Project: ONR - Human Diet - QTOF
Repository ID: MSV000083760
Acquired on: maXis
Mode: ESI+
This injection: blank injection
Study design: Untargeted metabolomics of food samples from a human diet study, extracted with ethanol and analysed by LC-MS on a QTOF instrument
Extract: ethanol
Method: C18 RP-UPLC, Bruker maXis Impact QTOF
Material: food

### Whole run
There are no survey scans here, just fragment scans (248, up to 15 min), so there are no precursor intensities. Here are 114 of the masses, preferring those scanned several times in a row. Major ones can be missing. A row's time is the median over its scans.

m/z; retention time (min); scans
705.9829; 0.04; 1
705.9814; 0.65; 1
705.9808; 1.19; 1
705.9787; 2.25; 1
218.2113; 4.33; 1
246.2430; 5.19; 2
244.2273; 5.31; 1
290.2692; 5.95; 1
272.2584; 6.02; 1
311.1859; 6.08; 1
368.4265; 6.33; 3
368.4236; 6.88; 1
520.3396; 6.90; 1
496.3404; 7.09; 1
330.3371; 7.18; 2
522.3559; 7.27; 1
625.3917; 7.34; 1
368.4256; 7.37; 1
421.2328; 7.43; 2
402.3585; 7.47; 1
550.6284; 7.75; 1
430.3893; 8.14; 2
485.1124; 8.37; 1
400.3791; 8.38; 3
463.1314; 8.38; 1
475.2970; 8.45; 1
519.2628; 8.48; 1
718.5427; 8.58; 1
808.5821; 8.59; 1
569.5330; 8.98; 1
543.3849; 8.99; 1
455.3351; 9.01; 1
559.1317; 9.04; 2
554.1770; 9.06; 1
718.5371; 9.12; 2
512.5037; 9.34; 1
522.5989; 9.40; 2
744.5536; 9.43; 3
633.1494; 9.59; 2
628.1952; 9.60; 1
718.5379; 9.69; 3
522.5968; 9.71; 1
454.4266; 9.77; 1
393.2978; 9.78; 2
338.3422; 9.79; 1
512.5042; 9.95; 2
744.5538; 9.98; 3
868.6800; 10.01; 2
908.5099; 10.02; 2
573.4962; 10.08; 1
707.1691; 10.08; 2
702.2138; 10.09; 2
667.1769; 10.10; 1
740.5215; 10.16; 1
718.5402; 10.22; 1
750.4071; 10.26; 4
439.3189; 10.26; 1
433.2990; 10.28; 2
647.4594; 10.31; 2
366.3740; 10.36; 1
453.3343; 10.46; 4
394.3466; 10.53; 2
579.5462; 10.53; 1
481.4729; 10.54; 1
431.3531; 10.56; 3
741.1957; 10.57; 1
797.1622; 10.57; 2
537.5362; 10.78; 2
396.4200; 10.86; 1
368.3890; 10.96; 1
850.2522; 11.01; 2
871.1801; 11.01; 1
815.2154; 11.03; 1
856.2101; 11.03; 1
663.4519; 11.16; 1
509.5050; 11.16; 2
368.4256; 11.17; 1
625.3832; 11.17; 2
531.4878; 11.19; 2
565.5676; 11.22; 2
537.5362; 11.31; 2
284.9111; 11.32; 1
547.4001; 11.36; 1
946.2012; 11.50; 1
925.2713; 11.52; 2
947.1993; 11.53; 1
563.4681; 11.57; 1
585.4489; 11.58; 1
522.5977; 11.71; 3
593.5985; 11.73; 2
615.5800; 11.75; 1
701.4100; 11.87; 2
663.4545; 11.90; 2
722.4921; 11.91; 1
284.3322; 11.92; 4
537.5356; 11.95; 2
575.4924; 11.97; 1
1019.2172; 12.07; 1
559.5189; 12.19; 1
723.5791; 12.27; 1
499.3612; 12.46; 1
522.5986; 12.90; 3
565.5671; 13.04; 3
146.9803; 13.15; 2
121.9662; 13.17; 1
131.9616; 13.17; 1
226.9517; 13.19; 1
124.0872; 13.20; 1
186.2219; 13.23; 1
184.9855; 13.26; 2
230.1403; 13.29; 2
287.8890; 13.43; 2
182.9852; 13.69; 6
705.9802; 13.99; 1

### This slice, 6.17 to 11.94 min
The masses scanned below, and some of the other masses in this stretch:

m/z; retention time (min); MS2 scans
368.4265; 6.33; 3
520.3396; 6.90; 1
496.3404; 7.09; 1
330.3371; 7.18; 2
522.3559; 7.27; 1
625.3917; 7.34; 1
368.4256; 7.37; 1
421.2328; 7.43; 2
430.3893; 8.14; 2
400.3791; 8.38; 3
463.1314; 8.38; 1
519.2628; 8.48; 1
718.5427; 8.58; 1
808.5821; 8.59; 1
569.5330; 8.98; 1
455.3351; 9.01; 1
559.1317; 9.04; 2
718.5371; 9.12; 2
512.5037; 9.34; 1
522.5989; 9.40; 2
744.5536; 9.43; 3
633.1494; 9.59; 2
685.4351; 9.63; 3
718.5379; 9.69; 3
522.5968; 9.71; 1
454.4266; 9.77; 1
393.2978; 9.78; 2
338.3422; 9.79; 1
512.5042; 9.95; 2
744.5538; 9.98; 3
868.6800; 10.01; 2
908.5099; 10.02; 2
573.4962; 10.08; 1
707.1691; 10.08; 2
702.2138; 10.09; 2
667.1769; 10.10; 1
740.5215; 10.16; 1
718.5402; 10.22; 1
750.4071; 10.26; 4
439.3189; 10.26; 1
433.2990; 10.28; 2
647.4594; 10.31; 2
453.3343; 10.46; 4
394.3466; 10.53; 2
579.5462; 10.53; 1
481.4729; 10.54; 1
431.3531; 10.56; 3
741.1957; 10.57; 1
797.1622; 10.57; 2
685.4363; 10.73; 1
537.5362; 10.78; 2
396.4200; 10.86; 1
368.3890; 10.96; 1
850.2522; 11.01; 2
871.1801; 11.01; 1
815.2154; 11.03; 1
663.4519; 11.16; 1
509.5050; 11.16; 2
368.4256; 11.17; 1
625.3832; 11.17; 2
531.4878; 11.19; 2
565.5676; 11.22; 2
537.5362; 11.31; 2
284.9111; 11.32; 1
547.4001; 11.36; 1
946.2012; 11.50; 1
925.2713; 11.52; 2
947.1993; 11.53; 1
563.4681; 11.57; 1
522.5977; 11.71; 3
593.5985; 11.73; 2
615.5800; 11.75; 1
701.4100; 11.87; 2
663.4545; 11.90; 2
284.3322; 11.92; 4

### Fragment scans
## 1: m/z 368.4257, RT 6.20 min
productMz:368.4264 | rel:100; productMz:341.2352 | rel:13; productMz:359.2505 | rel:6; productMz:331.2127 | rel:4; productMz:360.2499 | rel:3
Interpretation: Tentative composition C25H54N+.

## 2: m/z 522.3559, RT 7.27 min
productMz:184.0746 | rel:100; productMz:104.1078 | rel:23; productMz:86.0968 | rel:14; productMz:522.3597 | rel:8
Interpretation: Ion formula C26H53NO7P+; adduct and structure open. This scan alone may not settle the call.

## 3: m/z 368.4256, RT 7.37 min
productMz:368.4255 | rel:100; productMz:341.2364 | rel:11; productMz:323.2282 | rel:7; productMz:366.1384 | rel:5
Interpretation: Tentative composition C25H54N+.

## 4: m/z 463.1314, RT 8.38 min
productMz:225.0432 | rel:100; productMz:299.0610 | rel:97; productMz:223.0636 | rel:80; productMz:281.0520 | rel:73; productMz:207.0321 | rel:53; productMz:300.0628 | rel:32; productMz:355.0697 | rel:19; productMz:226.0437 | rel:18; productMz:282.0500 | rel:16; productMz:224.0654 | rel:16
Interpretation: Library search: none. No formula scored well.

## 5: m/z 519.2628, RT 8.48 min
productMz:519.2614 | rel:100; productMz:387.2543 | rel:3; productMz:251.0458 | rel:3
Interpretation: Tentative composition C24H40N4NaO5S+. This ion alone may not settle the call.

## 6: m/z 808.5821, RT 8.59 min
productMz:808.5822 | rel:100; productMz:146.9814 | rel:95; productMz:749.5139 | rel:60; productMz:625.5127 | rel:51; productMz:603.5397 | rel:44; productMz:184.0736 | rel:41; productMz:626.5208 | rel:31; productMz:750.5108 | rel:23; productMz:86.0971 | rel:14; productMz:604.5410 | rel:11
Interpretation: C44H84NNaO8P+; most likely C44H84NO8P as [M+Na]+. No structure assigned.
Annotated peaks:
  m/z 808.5822 C44H84NNaO8P+ precursor
  m/z 603.5397 C42H69NO+•
  m/z 146.9814 C2H5NaO4P+
  m/z 86.0971 C5H12N+

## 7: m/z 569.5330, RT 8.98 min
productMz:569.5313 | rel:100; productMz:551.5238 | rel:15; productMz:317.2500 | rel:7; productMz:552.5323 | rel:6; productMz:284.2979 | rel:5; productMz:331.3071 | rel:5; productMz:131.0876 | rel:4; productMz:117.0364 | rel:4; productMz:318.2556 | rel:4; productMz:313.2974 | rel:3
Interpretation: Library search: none. Candidate ion formulas, none certain: C36H73O2S+ 0.21. Losses from the precursor: H2O to 551.5238.

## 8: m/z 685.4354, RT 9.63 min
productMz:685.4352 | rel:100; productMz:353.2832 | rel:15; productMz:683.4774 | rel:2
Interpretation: [M+Na]+ of C42H63O4P, probably Tris(2,4-di-tert-butylphenyl)phosphate, CC(C)(C)c1ccc(OP(=O)(Oc2ccc(C(C)(C)C)cc2C(C)(C)C)Oc2ccc(C(C)(C)C)cc2C(C)(C)C)c(C(C)(C)C)c1. Class: Organic phosphoric acids and derivatives. This ion alone may not settle the call.

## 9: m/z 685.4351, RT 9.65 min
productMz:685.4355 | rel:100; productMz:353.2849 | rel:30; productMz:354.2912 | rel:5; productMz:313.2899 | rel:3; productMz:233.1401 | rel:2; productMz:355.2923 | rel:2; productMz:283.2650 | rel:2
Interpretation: [M+Na]+ of C42H63O4P, probably Tris(2,4-di-tert-butylphenyl)phosphate, CC(C)(C)c1ccc(OP(=O)(Oc2ccc(C(C)(C)C)cc2C(C)(C)C)Oc2ccc(C(C)(C)C)cc2C(C)(C)C)c(C(C)(C)C)c1. This ion alone may not settle the call.
Annotated peaks:
  m/z 685.4355 C42H63NaO4P+ precursor
  m/z 353.2849 C25H37O+
  m/z 313.2899 C23H37+

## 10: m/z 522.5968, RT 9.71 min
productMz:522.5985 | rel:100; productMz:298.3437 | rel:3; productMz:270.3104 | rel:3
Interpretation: Tentative composition C36H76N+. This scan alone may not settle the call.

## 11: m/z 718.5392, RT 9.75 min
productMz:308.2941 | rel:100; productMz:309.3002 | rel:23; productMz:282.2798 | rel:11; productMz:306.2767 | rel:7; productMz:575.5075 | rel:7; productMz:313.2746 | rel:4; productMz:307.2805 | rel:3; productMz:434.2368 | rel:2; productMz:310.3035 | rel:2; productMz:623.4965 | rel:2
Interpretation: Ion formula C39H77NO8P+; adduct and structure open. Class: Glycerophospholipids.
Annotated peaks:
  m/z 313.2746 C19H37O3+
  m/z 308.2941 C20H38NO+
  m/z 282.2798 C18H36NO+

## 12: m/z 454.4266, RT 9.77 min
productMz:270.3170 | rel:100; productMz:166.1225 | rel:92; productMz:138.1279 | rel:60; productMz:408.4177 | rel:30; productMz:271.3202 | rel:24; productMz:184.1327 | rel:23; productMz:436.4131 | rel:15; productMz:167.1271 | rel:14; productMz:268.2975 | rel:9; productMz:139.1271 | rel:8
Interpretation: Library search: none. No formula scored well.

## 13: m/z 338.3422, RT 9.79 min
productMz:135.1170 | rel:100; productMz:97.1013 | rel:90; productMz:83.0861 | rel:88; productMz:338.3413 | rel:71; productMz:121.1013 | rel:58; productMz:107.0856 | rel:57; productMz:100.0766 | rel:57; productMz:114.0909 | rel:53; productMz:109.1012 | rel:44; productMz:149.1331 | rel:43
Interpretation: C22H44NO+; most likely C22H43NO as [M+H]+. No structure assigned. Class: Fatty Acyls.
Annotated peaks:
  m/z 338.3413 C22H44NO+ precursor
  m/z 149.1331 C11H17+
  m/z 135.1170 C10H15+
  m/z 121.1013 C9H13+
  m/z 114.0909 C6H12NO+
  m/z 109.1012 C8H13+
  m/z 107.0856 C8H11+
  m/z 100.0766 C5H10NO+
  m/z 97.1013 C7H13+
  m/z 83.0861 C6H11+

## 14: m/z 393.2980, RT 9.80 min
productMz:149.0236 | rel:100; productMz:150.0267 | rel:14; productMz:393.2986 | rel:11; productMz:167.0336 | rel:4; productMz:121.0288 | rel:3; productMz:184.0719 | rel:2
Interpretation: C22H42NaO4+; most likely C22H42O4 as [M+Na]+. No structure assigned.

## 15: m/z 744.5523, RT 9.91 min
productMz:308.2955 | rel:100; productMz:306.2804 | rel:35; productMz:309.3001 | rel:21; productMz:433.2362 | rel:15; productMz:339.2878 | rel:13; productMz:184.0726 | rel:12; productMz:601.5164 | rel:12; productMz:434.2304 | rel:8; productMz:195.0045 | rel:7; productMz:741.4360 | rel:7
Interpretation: [M+H]+ of PE 36:2, C41H78NO8P.
Annotated peaks:
  m/z 434.2304 C20H37NO7P+
  m/z 433.2362 C21H38O7P+
  m/z 308.2955 C20H38NO+
  m/z 306.2804 C20H36NO+
  m/z 195.0045 C5H8O6P+
  m/z 184.0726 C5H15NO4P+

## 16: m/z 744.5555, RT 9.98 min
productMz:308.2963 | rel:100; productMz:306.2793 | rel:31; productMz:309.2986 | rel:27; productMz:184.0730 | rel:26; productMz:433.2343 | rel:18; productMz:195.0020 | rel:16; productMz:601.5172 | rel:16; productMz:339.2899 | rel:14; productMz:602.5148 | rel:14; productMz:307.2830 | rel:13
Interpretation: Ion formula C41H79NO8P+; adduct and structure open.

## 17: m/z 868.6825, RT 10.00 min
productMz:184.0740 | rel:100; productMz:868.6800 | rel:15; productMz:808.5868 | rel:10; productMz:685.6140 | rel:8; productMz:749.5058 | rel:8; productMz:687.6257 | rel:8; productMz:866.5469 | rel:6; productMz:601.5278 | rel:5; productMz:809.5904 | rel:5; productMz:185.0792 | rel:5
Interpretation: Fragments are those of a phosphatidylcholine. Mass fits PC 42:3, C50H94NO8P, as [M+H]+.
Annotated peaks:
  m/z 868.6800 C50H95NO8P+ precursor
  m/z 685.6140 C45H81O4+
  m/z 184.0740 C5H15NO4P+

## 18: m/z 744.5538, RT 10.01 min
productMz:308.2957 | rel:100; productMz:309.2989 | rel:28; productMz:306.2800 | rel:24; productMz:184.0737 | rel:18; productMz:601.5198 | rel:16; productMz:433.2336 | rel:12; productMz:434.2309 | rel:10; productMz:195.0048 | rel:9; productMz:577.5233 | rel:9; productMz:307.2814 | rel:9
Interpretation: [M+H]+ of PE 36:2, C41H78NO8P.
Annotated peaks:
  m/z 601.5198 C39H69O4+
  m/z 434.2309 C20H37NO7P+
  m/z 433.2336 C21H38O7P+
  m/z 308.2957 C20H38NO+
  m/z 306.2800 C20H36NO+
  m/z 195.0048 C5H8O6P+
  m/z 184.0737 C5H15NO4P+

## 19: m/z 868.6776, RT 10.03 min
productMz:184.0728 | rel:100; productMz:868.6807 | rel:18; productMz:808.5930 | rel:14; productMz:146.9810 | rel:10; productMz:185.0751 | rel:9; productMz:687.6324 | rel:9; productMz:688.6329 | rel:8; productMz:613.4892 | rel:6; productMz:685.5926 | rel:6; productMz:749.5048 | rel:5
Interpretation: Tentatively the lipid PC 42:3 (C50H94NO8P, [M+H]+).
Annotated peaks:
  m/z 868.6807 C50H95NO8P+ precursor
  m/z 184.0728 C5H15NO4P+

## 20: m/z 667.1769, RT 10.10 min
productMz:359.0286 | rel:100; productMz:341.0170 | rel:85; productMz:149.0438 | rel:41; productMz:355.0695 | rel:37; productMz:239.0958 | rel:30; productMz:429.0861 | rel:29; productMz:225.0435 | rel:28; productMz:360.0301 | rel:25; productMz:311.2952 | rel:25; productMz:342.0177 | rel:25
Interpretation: Likely siloxane background ion.

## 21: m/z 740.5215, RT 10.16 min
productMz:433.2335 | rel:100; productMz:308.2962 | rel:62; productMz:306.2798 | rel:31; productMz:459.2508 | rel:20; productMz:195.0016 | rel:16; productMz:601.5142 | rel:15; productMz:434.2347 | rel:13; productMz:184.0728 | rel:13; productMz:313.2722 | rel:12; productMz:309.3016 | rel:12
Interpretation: Tentative composition C39H76NNaO8P+.
Annotated peaks:
  m/z 459.2508 C23H40O7P+
  m/z 308.2962 C20H38NO+
  m/z 306.2798 C20H36NO+

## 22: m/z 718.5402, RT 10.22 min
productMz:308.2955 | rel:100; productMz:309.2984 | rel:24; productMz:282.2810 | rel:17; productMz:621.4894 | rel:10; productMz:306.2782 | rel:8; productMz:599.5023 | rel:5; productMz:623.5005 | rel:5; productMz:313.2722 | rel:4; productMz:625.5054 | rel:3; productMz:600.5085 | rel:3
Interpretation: Ion formula C39H77NO8P+; adduct and structure open. Class: Glycerophospholipids.
Annotated peaks:
  m/z 623.5005 C34H72O7P+ loss of C5H5NO
  m/z 621.4894 C37H68NO4P+•
  m/z 308.2955 C20H38NO+
  m/z 306.2782 C20H36NO+

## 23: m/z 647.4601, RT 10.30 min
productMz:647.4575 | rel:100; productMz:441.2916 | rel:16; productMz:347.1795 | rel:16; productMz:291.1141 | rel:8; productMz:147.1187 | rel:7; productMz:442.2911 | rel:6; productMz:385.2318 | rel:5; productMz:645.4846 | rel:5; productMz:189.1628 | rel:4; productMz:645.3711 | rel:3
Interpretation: Tentative composition C42H64O3P+. Class: Benzene and substituted derivatives. This scan alone may not settle the call.
Annotated peaks:
  m/z 647.4575 C42H64O3P+ precursor
  m/z 347.1795 C27H23+
  m/z 291.1141 C16H20O3P+
Possible structures for C42H63O3P [M+H]+ (probability):
  Irgafos 168, CC(C)(C)c1ccc(OP(Oc2ccc(C(C)(C)C)cc2C(C)(C)C)Oc2ccc(C(C)(C)C)cc2C(C)(C)C)c(C(C)(C)C)c1, p=0.08
  tris(4-octylphenyl) phosphite, CCCCCCCCc1ccc(OP(Oc2ccc(CCCCCCCC)cc2)Oc2ccc(CCCCCCCC)cc2)cc1, p=0.05
  CC(C)(C)c1cc(P(c2cc(C(C)(C)C)c(O)c(C(C)(C)C)c2)c2cc(C(C)(C)C)c(O)c(C(C)(C)C)c2)cc(C(C)(C)C)c1O, p=0.03
  not listed, p=0.84

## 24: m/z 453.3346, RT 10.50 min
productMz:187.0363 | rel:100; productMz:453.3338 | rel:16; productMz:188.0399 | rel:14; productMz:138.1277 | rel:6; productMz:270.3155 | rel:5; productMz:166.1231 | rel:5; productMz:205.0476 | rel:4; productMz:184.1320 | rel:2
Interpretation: Tentative composition C28H46NaO3+. This ion alone may not settle the call.
Annotated peaks:
  m/z 453.3338 C28H46NaO3+ precursor
  m/z 187.0363 C9H8NaO3+

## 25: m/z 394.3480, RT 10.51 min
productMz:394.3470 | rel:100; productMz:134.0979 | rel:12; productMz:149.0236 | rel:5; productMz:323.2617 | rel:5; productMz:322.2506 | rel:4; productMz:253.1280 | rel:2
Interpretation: Ion formula C28H44N+; adduct and structure open. This scan alone may not settle the call.

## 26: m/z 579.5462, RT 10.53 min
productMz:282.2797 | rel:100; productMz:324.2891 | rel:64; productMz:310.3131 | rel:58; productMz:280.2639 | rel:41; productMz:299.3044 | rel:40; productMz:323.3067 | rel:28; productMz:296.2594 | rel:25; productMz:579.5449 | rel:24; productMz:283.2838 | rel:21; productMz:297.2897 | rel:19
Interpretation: C36H71N2O3+; most likely C36H70N2O3 as [M+H]+. No structure assigned.
Annotated peaks:
  m/z 579.5449 C36H71N2O3+ precursor
  m/z 324.2891 C20H38NO2+
  m/z 323.3067 C20H39N2O+
  m/z 297.2897 C18H37N2O+
  m/z 296.2594 C18H34NO2+
  m/z 282.2797 C18H36NO+
  m/z 280.2639 C18H34NO+
Possible structures for C36H70N2O3 [M+H]+ (probability):
  CCCCCCCCCCCCCCCC(=O)NCCN(C(C)=O)C(=O)CCCCCCCCCCCCCCC (in silico), p=0.13
  CCCCCCCCCCCCCCCC(=O)N(CCNC(C)=O)C(=O)CCCCCCCCCCCCCCC (in silico), p=0.03
  not listed, p=0.84

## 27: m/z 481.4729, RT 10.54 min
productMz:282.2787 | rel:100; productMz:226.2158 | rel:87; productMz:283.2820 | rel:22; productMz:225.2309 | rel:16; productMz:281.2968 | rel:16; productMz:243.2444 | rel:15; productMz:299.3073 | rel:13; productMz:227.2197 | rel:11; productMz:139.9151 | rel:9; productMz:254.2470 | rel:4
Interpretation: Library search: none. Candidate ion formulas, none certain: C30H61N2O2+ 0.48.

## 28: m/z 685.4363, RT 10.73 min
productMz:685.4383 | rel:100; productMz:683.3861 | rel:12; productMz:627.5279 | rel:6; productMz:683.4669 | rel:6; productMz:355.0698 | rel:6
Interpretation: Ion formula C42H63NaO4P+; adduct and structure open. This ion alone may not settle the call.

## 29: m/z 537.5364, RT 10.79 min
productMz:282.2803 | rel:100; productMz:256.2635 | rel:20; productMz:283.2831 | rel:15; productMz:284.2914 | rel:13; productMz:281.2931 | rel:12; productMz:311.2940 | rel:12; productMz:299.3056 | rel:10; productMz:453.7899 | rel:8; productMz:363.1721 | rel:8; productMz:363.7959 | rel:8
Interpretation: [M+H]+ of C34H68N2O2; a weak lead is N-[2-(hexadecanoylamino)ethyl]hexadecanamide, CCCCCCCCCCCCCCCC(=O)NCCNC(=O)CCCCCCCCCCCCCCC or something close to it. This scan alone may not settle the call.
Annotated peaks:
  m/z 311.2940 C20H39O2+
  m/z 299.3056 C18H39N2O+
  m/z 282.2803 C18H36NO+
  m/z 256.2635 C16H34NO+

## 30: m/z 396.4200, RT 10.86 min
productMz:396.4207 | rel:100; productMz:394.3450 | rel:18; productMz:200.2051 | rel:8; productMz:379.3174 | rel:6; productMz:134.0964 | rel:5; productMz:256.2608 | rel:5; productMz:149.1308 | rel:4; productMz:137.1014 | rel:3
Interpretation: Tentative composition C26H54NO+. This scan alone may not settle the call.

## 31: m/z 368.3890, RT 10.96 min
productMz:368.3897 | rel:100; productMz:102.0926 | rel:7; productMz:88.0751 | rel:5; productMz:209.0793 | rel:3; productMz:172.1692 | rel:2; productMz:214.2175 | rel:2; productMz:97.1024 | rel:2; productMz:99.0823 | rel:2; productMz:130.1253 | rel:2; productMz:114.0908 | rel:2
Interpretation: Ion formula C24H50NO+; adduct and structure open.

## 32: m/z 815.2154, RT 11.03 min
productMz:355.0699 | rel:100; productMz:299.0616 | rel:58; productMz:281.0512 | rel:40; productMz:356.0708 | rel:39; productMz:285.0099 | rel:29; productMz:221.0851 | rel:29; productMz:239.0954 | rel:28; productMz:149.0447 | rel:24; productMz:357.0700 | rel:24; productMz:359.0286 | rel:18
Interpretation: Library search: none. No formula scored well.

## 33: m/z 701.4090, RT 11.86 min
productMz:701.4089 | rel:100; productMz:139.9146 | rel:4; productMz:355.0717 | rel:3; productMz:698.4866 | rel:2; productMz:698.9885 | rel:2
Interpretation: Tentative composition C42H63KO4P+. This ion alone may not settle the call.

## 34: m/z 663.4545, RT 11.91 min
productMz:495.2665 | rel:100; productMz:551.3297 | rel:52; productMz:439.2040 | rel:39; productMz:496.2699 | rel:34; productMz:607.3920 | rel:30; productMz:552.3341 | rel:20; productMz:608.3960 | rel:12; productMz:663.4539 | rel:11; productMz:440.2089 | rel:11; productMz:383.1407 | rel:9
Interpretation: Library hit: Tris(2,4-di-tert-butylphenyl)phosphate; C42H63O4P; [M+H]+; CC(C)(C)c1ccc(OP(=O)(Oc2ccc(C(C)(C)C)cc2C(C)(C)C)Oc2ccc(C(C)(C)C)cc2C(C)(C)C)c(C(C)(C)C)c1. No standard was run, so an isomer is possible. Belongs to Organic acids and derivatives > Organic phosphoric acids and derivatives.
Annotated peaks:
  m/z 663.4539 C42H64O4P+ precursor
  m/z 607.3920 C38H56O4P+ loss of C4H8
  m/z 551.3297 C34H48O4P+
  m/z 495.2665 C30H40O4P+
  m/z 439.2040 C26H32O4P+
  m/z 383.1407 C22H24O4P+

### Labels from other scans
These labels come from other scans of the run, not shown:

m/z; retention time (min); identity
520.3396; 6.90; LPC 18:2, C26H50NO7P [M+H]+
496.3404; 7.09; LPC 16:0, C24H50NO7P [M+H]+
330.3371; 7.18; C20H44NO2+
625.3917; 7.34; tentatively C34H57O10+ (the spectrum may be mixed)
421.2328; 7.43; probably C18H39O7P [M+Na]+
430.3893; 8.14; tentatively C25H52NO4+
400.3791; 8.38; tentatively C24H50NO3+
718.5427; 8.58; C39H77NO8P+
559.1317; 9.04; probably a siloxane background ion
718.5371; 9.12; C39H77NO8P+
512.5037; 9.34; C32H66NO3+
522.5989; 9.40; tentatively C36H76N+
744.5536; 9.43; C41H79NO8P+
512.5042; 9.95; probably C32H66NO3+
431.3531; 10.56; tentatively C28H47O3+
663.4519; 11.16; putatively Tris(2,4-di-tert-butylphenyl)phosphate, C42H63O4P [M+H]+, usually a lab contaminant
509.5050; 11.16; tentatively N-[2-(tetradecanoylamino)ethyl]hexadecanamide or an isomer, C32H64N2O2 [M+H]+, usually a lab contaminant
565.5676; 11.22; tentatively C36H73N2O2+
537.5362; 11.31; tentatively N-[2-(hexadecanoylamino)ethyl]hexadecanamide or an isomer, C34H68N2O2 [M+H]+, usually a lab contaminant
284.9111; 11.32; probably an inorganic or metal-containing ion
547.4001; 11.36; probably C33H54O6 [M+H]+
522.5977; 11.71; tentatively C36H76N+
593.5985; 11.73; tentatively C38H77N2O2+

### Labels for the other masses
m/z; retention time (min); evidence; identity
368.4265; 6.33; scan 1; tentatively C25H54N+
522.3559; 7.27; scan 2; probably C26H53NO7P+
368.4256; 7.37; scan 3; tentatively C25H54N+
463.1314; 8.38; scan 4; no label
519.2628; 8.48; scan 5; tentatively C24H40N4NaO5S+
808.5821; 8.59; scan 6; probably C44H84NO8P [M+Na]+
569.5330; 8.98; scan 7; no label
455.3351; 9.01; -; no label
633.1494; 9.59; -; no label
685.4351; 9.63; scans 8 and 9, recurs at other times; likely Tris(2,4-di-tert-butylphenyl)phosphate, C42H63O4P [M+Na]+, usually a lab contaminant (perhaps background, or a peak's tail)
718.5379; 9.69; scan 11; C39H77NO8P+
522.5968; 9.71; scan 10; tentatively C36H76N+
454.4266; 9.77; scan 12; no label
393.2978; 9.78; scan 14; probably C22H42O4 [M+Na]+
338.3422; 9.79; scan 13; probably C22H43NO [M+H]+
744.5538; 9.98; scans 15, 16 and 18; PE 36:2, C41H78NO8P [M+H]+
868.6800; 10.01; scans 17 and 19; PC 42:3, C50H94NO8P [M+H]+
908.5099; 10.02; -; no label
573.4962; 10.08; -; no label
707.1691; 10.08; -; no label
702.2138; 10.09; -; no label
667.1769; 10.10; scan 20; probably a siloxane background ion
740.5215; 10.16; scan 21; tentatively C39H76NNaO8P+
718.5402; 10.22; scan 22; C39H77NO8P+
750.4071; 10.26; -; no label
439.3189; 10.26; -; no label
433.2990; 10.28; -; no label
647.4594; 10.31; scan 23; tentatively C42H64O3P+
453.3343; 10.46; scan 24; tentatively C28H46NaO3+
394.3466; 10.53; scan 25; probably C28H44N+
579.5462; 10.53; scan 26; probably C36H70N2O3 [M+H]+
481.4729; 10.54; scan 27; no label
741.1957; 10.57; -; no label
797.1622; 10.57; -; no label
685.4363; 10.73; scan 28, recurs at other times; probably C42H63NaO4P+ (perhaps background, or a peak's tail)
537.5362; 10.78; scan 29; tentatively N-[2-(hexadecanoylamino)ethyl]hexadecanamide or an isomer, C34H68N2O2 [M+H]+, usually a lab contaminant
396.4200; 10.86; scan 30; tentatively C26H54NO+
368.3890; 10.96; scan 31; probably C24H50NO+
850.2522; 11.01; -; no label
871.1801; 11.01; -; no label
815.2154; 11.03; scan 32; no label
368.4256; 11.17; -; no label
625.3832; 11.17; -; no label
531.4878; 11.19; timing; probably [M+Na]+ of the molecule that gives 509.5050 (C32H64N2O2), usually a lab contaminant
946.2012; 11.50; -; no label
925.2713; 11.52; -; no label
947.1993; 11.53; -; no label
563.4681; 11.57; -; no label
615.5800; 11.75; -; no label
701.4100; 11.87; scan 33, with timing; probably [M+K]+ of the molecule that gives 663.4545 (putatively Tris(2,4-di-tert-butylphenyl)phosphate), usually a lab contaminant
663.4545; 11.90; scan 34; putatively Tris(2,4-di-tert-butylphenyl)phosphate, C42H63O4P [M+H]+, usually a lab contaminant
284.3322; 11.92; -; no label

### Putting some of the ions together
- At 11.16 min, 2 masses probably come from one molecule, tentatively N-[2-(tetradecanoylamino)ethyl]hexadecanamide or an isomer (C32H64N2O2), usually a lab contaminant: 509.5050 [M+H]+ and 531.4878 [M+Na]+.
- At 11.90 min, 2 masses probably come from one molecule, putatively Tris(2,4-di-tert-butylphenyl)phosphate (C42H63O4P), usually a lab contaminant: 663.4545 [M+H]+ and 701.4100 [M+K]+.